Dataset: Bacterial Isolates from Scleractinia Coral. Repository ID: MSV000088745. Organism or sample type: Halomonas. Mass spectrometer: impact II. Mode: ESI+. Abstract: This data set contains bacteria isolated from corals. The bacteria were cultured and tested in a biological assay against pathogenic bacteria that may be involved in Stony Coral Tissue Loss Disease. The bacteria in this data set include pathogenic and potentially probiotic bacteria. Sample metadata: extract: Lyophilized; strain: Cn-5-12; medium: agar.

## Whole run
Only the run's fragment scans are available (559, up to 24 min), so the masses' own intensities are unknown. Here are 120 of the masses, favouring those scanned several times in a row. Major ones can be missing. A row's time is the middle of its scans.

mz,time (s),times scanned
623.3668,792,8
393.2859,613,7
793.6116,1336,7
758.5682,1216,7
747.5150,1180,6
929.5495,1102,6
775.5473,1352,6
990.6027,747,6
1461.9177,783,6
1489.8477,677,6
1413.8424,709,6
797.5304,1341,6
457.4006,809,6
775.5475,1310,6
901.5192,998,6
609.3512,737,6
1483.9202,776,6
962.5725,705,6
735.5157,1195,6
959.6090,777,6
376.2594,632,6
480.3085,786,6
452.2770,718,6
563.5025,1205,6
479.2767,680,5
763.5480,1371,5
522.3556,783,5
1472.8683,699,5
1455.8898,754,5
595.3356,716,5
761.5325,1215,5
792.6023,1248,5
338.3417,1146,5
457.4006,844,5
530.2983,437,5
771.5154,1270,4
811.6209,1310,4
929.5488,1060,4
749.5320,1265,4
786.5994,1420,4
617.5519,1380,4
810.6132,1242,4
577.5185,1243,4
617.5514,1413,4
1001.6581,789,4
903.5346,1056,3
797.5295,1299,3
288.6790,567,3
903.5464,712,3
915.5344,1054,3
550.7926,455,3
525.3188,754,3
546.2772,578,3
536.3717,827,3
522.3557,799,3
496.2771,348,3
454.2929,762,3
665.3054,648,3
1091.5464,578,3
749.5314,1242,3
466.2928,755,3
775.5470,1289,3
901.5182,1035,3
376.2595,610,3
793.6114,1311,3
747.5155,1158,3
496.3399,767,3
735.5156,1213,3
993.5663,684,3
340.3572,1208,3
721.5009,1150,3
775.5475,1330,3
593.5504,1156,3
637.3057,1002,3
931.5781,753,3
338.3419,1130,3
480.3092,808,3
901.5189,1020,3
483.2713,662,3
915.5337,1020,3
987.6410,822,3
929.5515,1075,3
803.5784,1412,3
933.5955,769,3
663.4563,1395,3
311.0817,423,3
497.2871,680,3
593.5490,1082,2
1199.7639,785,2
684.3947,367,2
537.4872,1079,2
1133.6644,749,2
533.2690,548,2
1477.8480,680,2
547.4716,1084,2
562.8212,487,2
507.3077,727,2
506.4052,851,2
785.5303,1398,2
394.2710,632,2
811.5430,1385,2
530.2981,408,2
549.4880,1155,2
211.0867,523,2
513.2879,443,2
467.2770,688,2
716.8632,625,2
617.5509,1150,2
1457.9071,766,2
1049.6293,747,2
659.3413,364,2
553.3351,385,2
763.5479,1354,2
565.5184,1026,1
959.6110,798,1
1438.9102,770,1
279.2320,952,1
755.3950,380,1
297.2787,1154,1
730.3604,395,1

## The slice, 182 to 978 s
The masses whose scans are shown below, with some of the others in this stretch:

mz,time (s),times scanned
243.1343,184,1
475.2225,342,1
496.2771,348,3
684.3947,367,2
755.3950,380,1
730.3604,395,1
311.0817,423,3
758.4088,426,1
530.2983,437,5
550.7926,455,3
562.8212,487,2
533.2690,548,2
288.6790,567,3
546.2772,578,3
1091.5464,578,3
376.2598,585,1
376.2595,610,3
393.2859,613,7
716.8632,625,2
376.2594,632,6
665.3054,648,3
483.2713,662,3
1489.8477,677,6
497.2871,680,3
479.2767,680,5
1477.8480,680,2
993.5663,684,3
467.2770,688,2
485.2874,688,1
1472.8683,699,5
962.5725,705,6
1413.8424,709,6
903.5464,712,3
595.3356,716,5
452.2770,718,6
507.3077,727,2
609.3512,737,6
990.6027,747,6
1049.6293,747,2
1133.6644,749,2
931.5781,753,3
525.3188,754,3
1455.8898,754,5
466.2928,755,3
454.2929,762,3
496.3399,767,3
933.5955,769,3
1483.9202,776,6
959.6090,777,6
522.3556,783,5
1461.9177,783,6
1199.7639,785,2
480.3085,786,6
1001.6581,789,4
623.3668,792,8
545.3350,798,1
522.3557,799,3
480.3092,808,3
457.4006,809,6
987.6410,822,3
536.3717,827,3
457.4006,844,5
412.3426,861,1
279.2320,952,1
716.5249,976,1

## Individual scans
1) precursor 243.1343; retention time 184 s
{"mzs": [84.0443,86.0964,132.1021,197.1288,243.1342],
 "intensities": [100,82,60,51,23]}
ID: Composition C11H19N2O4+; not identified further. Confidence 1.00. Likely class: Carboxylic acids and derivatives.
Fragment ions:
  84.0443 C4H6NO+
  86.0964 C5H12N+
  132.1021 C6H14NO2+
  197.1288 C10H17N2O2+ (loss of CH2O2)
  243.1342 C11H19N2O4+ (precursor)

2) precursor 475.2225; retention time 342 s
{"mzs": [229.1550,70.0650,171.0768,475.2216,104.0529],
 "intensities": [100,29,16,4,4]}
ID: Composition C20H35N4O7S+; not identified further. Confidence 1.00.
Fragment ions:
  70.0650 C4H8N+
  171.0768 C7H11N2O3+
  229.1550 C11H21N2O3+
  475.2216 C20H35N4O7S+ (precursor)

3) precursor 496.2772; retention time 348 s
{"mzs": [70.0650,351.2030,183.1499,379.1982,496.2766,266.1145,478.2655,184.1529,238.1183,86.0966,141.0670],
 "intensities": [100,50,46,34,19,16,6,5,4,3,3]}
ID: C23H38N5O7+; most likely C23H37N5O7 as [M+H]+. No structure assigned. Confidence 0.93. Likely class: Polypeptides.
Fragment ions:
  70.0650 C4H8N+
  183.1499 C10H19N2O+
  351.2030 C17H27N4O4+
  379.1982 C18H27N4O5+
  478.2655 C23H36N5O6+ (loss of H2O)
  496.2766 C23H38N5O7+ (precursor)
Chance of each structure for C23H37N5O7 [M+H]+:
  0.08 CCC(C)C(NC(=O)C1CCCN1C(=O)CNC(=O)C1CCC(=O)N1)C(=O)NC(C(=O)O)C(C)C (in silico)
  0.06 CC(C)CC(NC(=O)C1CCCN1C(=O)CNC(=O)C1CCC(=O)N1)C(=O)NC(C(=O)O)C(C)C (in silico)
  0.86 other

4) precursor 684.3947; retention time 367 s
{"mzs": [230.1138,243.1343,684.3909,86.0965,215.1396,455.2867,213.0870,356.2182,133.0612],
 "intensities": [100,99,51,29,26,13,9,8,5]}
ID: C31H54N7O10+; most likely C31H53N7O10 as [M+H]+. No structure assigned. Confidence 0.96. Likely class: Carboxylic acids and derivatives.
Fragment ions:
  86.0965 C5H12N+
  133.0612 C4H9N2O3+
  213.0870 C9H13N2O4+
  215.1396 C10H19N2O3+
  684.3909 C31H54N7O10+ (precursor)

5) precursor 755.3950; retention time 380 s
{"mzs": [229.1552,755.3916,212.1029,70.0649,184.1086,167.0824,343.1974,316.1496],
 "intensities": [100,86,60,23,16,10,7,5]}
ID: Composition C33H55N8O12+; not identified further. Confidence 0.96.
Fragment ions:
  70.0649 C4H8N+
  167.0824 C8H11N2O2+
  184.1086 C8H14N3O2+
  212.1029 C9H14N3O3+
  229.1552 C11H21N2O3+
  316.1496 C13H22N3O6+
  755.3916 C33H55N8O12+ (precursor)

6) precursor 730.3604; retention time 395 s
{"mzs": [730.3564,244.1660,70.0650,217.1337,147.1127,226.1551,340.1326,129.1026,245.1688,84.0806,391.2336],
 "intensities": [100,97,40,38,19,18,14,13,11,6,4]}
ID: C35H52N7O8S+; most likely C35H51N7O8S as [M+H]+. No structure assigned. Confidence 0.98. Likely class: Carboxylic acids and derivatives.
Fragment ions:
  70.0650 C4H8N+
  84.0806 C5H10N+
  129.1026 C6H13N2O+
  147.1127 C6H15N2O2+
  217.1337 C13H17N2O+
  226.1551 C11H20N3O2+
  244.1660 C11H22N3O3+
  730.3564 C35H52N7O8S+ (precursor)

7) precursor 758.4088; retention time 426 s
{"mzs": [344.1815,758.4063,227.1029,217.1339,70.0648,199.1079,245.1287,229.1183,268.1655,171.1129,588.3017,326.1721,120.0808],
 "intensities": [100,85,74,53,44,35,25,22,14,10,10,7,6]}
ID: C37H56N7O10+; most likely C37H55N7O10 as [M+H]+. No structure assigned. Confidence 0.98. Likely class: Carboxylic acids and derivatives.
Fragment ions:
  70.0648 C4H8N+
  120.0808 C8H10N+
  171.1129 C8H15N2O2+
  199.1079 C9H15N2O3+
  217.1339 C13H17N2O+
  229.1183 C10H17N2O4+
  245.1287 C14H17N2O2+
  268.1655 C13H22N3O3+
  588.3017 C29H42N5O8+
  758.4063 C37H56N7O10+ (precursor)
Chance of each structure for C37H55N7O10 [M+H]+:
  0.19 CC(NC(=O)C(N)C(C)C)C(=O)N1CCCC1C(=O)NC(Cc1ccccc1)C(=O)N1CCCC1C(=O)NC(CCC(=O)O)C(=O)NC(C(=O)O)C(C)C (in silico)
  0.81 other

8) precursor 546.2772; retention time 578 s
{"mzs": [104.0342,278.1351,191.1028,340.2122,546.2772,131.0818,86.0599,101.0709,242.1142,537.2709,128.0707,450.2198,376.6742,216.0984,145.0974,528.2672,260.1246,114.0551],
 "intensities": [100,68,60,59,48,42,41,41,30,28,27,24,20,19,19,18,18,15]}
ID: Neutral losses: H2O to 528.2672. Low-mass fragments fit 145.0974 C6H13N2O2+, 131.0818 C5H11N2O2+, 128.0707 C6H10NO2+, 114.0551 C5H8NO2+, 104.0342 C3H6NO3+, 101.0709 C4H9N2O+, 86.0599 C4H8NO+. Ranked ion formulas (unconfirmed): C23H40N5O10+, score 0.21. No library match.

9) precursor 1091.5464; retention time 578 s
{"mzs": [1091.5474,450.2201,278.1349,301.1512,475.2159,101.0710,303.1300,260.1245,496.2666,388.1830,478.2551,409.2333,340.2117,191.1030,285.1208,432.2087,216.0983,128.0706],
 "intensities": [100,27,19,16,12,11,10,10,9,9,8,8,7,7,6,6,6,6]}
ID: C46H79N10O20+; most likely C46H78N10O20 as [M+H]+. No structure assigned. Confidence 0.77. Likely class: Carboxylic acids and derivatives.
Fragment ions:
  101.0710 C4H9N2O+
  128.0706 C6H10NO2+
  285.1208 C12H13N8O+
  1091.5474 C46H79N10O20+ (precursor)
Chance of each structure for C46H78N10O20 [M+H]+:
  0.36 Aquachelin C, CCCCCCC=CCCCCCC(=O)NC(C(=O)NC(CO)C(=O)NC(CO)C(=O)NC(CCC(N)=O)C(=O)NC(CCCN(O)C(C)=O)C(=O)NC(CO)C(=O)NC(CCCN(O)C(C)=O)C(=O)O)C(O)C(=O)O
  0.64 other

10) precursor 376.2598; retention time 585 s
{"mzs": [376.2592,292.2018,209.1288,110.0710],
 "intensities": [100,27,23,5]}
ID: [M+H]+ of C21H33N3O3; best candidate, uncertain: CC(C)(C)C(=O)Nc1cc(NC(=O)C(C)(C)C)cc(NC(=O)C(C)(C)C)c1. Confidence 0.54.
Fragment ions:
  110.0710 C5H8N3+
  209.1288 C11H17N2O2+
  292.2018 C16H26N3O2+ (loss of C5H8O)
  376.2592 C21H34N3O3+ (precursor)
Chance of each structure for C21H33N3O3 [M+H]+:
  0.54 CC(C)(C)C(=O)Nc1cc(NC(=O)C(C)(C)C)cc(NC(=O)C(C)(C)C)c1
  0.05 CC(C)CC(=O)Nc1cc(NC(=O)C(C)(C)C)cc(NC(=O)C(C)(C)C)c1
  0.03 N-[3,5-bis(2-methylbutanoylamino)phenyl]-2-methylbutanamide, CCC(C)C(=O)Nc1cc(NC(=O)C(C)CC)cc(NC(=O)C(C)CC)c1
  0.38 other

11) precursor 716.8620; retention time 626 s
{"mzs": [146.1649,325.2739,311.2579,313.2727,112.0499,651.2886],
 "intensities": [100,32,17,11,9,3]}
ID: Low-mass fragments fit 146.1649 C7H20N3+, 112.0499 C4H6N3O+. Formula: undetermined. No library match.

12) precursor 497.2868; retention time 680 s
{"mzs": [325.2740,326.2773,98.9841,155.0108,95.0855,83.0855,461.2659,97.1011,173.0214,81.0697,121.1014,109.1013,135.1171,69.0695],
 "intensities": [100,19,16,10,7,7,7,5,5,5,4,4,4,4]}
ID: Composition C23H46O9P+; not identified further. Confidence 1.00. Likely class: Glycerophospholipids.
Fragment ions:
  81.0697 C6H9+
  83.0855 C6H11+
  95.0855 C7H11+
  97.1011 C7H13+
  98.9841 H4O4P+
  121.1014 C9H13+
  155.0108 C3H8O5P+
  173.0214 C3H10O6P+
  325.2740 C20H37O3+
  461.2659 C23H42O7P+ (loss of 2 H2O)

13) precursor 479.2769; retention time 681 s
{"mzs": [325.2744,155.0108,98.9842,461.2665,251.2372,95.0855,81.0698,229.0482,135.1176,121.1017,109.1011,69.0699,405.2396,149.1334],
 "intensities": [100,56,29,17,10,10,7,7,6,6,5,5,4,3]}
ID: Composition C23H44O8P+; not identified further. Confidence 0.91. Likely class: Glycerophospholipids.
Fragment ions:
  69.0699 C5H9+
  81.0698 C6H9+
  95.0855 C7H11+
  98.9842 H4O4P+
  109.1011 C8H13+
  121.1017 C9H13+
  135.1176 C10H15+
  155.0108 C3H8O5P+
  229.0482 C6H14O7P+
  251.2372 C17H31O+
  325.2744 C20H37O3+
  405.2396 C20H38O6P+ (loss of C3H6O2)
  461.2665 C23H42O7P+ (loss of H2O)

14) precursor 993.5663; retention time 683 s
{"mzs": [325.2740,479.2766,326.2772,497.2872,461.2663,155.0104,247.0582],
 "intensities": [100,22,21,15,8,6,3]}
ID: Likely the lipid LPG 17:1 (C23H45O9P, [2M+H]+). Another ion of the same compound would help confirm this. Confidence 0.80.
Fragment ions:
  155.0104 C3H8O5P+
  325.2740 C20H37O3+

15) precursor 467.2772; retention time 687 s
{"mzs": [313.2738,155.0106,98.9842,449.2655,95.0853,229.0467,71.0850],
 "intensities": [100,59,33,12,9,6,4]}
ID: Composition C22H44O8P+; not identified further. Confidence 0.95. Likely class: Glycerophospholipids.
Fragment ions:
  95.0853 C7H11+
  98.9842 H4O4P+
  155.0106 C3H8O5P+
  229.0467 C6H14O7P+
  313.2738 C19H37O3+
  449.2655 C22H42O7P+ (loss of H2O)

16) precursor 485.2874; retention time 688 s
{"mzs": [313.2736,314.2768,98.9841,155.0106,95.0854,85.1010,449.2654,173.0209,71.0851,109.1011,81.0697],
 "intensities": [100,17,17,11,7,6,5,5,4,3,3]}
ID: [M+H]+ of C22H45O9P. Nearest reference: LPG 16:0; the fit is partial. (lysophosphatidylglycerol).
Fragment ions:
  109.1011 C8H13+
  155.0106 C3H8O5P+
  173.0209 C3H10O6P+
  313.2736 C19H37O3+
  449.2654 C22H42O7P+ (loss of 2 H2O)

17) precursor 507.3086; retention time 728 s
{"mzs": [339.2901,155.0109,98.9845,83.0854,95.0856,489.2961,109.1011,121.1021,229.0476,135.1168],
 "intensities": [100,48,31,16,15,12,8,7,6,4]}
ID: C25H48O8P+; most likely C25H47O8P as [M+H]+. No structure assigned. Confidence 0.79. Likely class: Glycerophospholipids.
Fragment ions:
  83.0854 C6H11+
  95.0856 C7H11+
  98.9845 H4O4P+
  109.1011 C8H13+
  121.1021 C9H13+
  135.1168 C10H15+
  155.0109 C3H8O5P+
  229.0476 C6H14O7P+
  339.2901 C21H39O3+
  489.2961 C25H46O7P+ (loss of H2O)

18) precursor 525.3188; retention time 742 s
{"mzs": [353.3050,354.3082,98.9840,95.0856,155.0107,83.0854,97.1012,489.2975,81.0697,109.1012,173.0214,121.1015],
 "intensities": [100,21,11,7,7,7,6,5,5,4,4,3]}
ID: C25H50O9P+; most likely C25H49O9P as [M+H]+. No structure assigned. Confidence 0.98. Likely class: Glycerophospholipids.
Fragment ions:
  81.0697 C6H9+
  83.0854 C6H11+
  95.0856 C7H11+
  97.1012 C7H13+
  98.9840 H4O4P+
  109.1012 C8H13+
  155.0107 C3H8O5P+
  173.0214 C3H10O6P+
  353.3050 C22H41O3+
  489.2975 C25H46O7P+ (loss of 2 H2O)

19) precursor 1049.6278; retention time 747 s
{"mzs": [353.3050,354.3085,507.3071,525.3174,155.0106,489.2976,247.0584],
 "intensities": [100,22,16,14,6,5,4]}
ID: A weak lead: LPG 19:1, C25H49O9P, [2M+H]+. Another ion of the same compound would help confirm this. Confidence 0.81.
Fragment ions:
  155.0106 C3H8O5P+
  353.3050 C22H41O3+
  507.3071 C25H48O8P+

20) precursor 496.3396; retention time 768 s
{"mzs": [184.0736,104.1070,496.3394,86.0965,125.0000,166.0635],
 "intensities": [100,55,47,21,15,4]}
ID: Lipid: LPC 16:0 (C24H50NO7P, [M+H]+).
Fragment ions:
  86.0965 C5H12N+
  104.1070 C5H14NO+
  125.0000 C2H6O4P+
  184.0736 C5H15NO4P+
  496.3394 C24H51NO7P+ (precursor)

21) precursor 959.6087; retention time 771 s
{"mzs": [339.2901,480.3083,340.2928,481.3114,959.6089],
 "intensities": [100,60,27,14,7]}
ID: Composition C46H93N2O14P2+; not identified further. Confidence 0.97. Likely class: Glycerophospholipids.
Fragment ions:
  339.2901 C21H39O3+
  959.6089 C46H93N2O14P2+ (precursor)

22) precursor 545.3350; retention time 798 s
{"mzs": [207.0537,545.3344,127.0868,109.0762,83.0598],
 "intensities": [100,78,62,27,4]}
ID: Low-mass fragments fit 127.0868 C6H11N2O+, 109.0762 C6H9N2+. Ranked ion formulas (unconfirmed): C27H50N2O7P+, score 0.43. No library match.

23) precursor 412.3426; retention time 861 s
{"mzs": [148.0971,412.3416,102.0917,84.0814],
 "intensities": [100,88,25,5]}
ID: Composition C24H46NO4+; not identified further. Confidence 0.97.
Fragment ions:
  84.0814 C5H10N+
  102.0917 C5H12NO+
  148.0971 C6H14NO3+
  412.3416 C24H46NO4+ (precursor)

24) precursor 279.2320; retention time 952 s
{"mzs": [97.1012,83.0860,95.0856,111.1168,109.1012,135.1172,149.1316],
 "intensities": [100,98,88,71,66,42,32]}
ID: Composition C18H31O2+; not identified further. Confidence 1.00.
Fragment ions:
  83.0860 C6H11+
  95.0856 C7H11+
  97.1012 C7H13+
  109.1012 C8H13+
  111.1168 C8H15+
  135.1172 C10H15+
  149.1316 C11H17+

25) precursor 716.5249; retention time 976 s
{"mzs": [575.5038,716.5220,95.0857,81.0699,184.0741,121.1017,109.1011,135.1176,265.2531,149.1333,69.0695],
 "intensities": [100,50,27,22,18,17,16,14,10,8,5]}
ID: Composition C39H75NO8P+; not identified further. Confidence 1.00. Likely class: Glycerophospholipids.
Fragment ions:
  69.0695 C5H9+
  81.0699 C6H9+
  95.0857 C7H11+
  109.1011 C8H13+
  121.1017 C9H13+
  135.1176 C10H15+
  149.1333 C11H17+
  184.0741 C5H15NO4P+
  265.2531 C18H33O+
  575.5038 C37H67O4+
  716.5220 C39H75NO8P+ (precursor)

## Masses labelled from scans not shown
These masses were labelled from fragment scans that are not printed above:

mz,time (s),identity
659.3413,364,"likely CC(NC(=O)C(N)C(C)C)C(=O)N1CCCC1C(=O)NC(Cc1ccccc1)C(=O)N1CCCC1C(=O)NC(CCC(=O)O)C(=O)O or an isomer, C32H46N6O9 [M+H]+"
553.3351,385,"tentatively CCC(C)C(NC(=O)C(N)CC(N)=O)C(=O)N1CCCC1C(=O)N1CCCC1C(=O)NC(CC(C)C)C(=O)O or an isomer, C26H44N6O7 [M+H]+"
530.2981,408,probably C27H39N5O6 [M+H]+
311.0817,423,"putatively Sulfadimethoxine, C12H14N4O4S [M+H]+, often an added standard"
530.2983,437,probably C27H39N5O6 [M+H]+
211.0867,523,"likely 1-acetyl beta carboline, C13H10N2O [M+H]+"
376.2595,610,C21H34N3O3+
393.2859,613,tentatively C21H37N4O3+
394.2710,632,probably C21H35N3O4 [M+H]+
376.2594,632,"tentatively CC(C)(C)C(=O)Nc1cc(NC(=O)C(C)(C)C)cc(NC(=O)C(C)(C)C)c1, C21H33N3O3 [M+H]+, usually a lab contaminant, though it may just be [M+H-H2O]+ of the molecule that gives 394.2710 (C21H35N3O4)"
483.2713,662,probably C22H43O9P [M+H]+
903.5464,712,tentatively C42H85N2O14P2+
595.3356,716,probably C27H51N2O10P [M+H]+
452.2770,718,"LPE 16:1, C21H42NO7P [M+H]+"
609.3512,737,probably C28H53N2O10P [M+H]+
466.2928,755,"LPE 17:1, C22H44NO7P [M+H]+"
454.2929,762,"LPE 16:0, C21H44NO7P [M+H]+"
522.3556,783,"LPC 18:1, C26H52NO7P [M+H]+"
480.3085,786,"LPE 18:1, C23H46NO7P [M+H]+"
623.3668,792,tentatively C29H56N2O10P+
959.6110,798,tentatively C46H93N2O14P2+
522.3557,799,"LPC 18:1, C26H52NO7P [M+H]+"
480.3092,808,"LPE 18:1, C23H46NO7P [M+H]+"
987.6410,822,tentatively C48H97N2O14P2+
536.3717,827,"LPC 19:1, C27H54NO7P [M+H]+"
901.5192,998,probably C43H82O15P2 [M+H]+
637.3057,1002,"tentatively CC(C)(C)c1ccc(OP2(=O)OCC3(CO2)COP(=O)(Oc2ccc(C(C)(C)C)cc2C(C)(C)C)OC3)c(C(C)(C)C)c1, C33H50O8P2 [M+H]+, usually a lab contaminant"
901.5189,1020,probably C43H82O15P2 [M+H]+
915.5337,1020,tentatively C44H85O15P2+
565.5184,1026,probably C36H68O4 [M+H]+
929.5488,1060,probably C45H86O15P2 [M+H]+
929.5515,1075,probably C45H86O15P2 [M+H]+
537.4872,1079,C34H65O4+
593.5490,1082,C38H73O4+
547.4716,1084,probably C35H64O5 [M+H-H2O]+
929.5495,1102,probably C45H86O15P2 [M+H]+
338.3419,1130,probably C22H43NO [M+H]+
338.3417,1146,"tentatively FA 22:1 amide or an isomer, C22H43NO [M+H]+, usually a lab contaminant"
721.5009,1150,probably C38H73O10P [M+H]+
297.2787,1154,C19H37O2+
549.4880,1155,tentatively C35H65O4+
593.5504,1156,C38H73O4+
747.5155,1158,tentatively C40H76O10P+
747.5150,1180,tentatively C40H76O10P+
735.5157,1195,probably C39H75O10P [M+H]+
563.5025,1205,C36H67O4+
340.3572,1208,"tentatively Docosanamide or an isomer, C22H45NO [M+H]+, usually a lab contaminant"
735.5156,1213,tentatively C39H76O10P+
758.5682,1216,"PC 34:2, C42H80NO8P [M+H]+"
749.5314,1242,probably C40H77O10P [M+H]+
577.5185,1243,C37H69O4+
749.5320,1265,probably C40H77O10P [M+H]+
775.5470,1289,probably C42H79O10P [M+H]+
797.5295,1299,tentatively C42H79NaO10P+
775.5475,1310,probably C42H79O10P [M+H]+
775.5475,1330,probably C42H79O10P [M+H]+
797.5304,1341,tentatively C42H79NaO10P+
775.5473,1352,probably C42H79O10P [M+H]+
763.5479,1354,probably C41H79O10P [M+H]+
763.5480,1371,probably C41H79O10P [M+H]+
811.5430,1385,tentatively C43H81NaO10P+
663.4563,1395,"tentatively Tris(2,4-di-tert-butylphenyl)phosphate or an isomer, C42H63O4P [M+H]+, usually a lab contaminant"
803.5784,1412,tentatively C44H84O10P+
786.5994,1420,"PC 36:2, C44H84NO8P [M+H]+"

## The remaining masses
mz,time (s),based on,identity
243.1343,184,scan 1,C11H19N2O4+
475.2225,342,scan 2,C20H35N4O7S+
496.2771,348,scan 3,probably C23H37N5O7 [M+H]+
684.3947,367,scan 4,probably C31H53N7O10 [M+H]+
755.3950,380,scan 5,C33H55N8O12+
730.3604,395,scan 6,probably C35H51N7O8S [M+H]+
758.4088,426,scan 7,probably C37H55N7O10 [M+H]+
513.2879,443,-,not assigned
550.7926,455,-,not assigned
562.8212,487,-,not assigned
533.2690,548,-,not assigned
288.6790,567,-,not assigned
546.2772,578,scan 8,not assigned
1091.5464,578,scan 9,probably C46H78N10O20 [M+H]+
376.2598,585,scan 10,"tentatively CC(C)(C)C(=O)Nc1cc(NC(=O)C(C)(C)C)cc(NC(=O)C(C)(C)C)c1, C21H33N3O3 [M+H]+, usually a lab contaminant"
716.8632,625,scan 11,not assigned
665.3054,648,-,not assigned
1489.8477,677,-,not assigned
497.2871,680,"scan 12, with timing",probably [M+H]+ of the molecule that gives 993.5663 (likely LPG 17:1)
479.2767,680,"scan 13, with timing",probably [M+H-H2O]+ of the molecule that gives 993.5663 (likely LPG 17:1)
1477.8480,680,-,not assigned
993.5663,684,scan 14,"likely LPG 17:1, C23H45O9P [2M+H]+"
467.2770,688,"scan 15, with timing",probably [M+H-H2O]+ of the molecule that gives 485.2874 (tentatively LPG 16:0 or an isomer)
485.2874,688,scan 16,"tentatively LPG 16:0 or an isomer, C22H45O9P [M+H]+"
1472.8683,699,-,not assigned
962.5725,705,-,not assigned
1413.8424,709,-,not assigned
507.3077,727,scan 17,probably C25H47O8P [M+H]+
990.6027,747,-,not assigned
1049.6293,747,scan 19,"tentatively LPG 19:1, C25H49O9P [2M+H]+"
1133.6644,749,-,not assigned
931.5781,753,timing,probably [2M+H]+ of the molecule that gives 466.2928 (LPE 17:1)
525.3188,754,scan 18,probably C25H49O9P [M+H]+
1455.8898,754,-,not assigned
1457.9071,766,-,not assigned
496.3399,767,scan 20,"LPC 16:0, C24H50NO7P [M+H]+"
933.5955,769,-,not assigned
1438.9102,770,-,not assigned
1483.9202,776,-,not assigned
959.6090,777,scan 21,C46H93N2O14P2+
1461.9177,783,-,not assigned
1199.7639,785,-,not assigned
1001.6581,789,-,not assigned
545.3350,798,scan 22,not assigned
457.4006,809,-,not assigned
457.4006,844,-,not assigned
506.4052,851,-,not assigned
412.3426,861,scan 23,C24H46NO4+
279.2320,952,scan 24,C18H31O2+
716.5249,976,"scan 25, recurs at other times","C39H75NO8P+ (perhaps background, or a peak's tail)"
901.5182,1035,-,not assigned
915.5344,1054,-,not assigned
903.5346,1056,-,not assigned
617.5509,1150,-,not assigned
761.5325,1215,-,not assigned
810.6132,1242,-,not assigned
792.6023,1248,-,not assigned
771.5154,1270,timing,probably [M+Na]+ of the molecule that gives 749.5320 (C40H77O10P)
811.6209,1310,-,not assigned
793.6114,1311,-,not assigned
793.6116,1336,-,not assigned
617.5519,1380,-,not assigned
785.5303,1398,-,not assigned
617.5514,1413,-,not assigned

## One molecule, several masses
- At 684 s, 3 masses probably come from one molecule, likely LPG 17:1 (C23H45O9P): 993.5663 [2M+H]+, 497.2871 [M+H]+ and 479.2767 [M+H-H2O]+.
- At 688 s, 2 masses probably come from one molecule, tentatively LPG 16:0 or an isomer (C22H45O9P): 485.2874 [M+H]+ and 467.2770 [M+H-H2O]+.
- At 755 s, 2 masses probably come from one molecule, LPE 17:1 (C22H44NO7P): 466.2928 [M+H]+ and 931.5781 [2M+H]+.
- At 1265 s, 2 masses probably come from one molecule, C40H77O10P: 749.5320 [M+H]+ and 771.5154 [M+Na]+.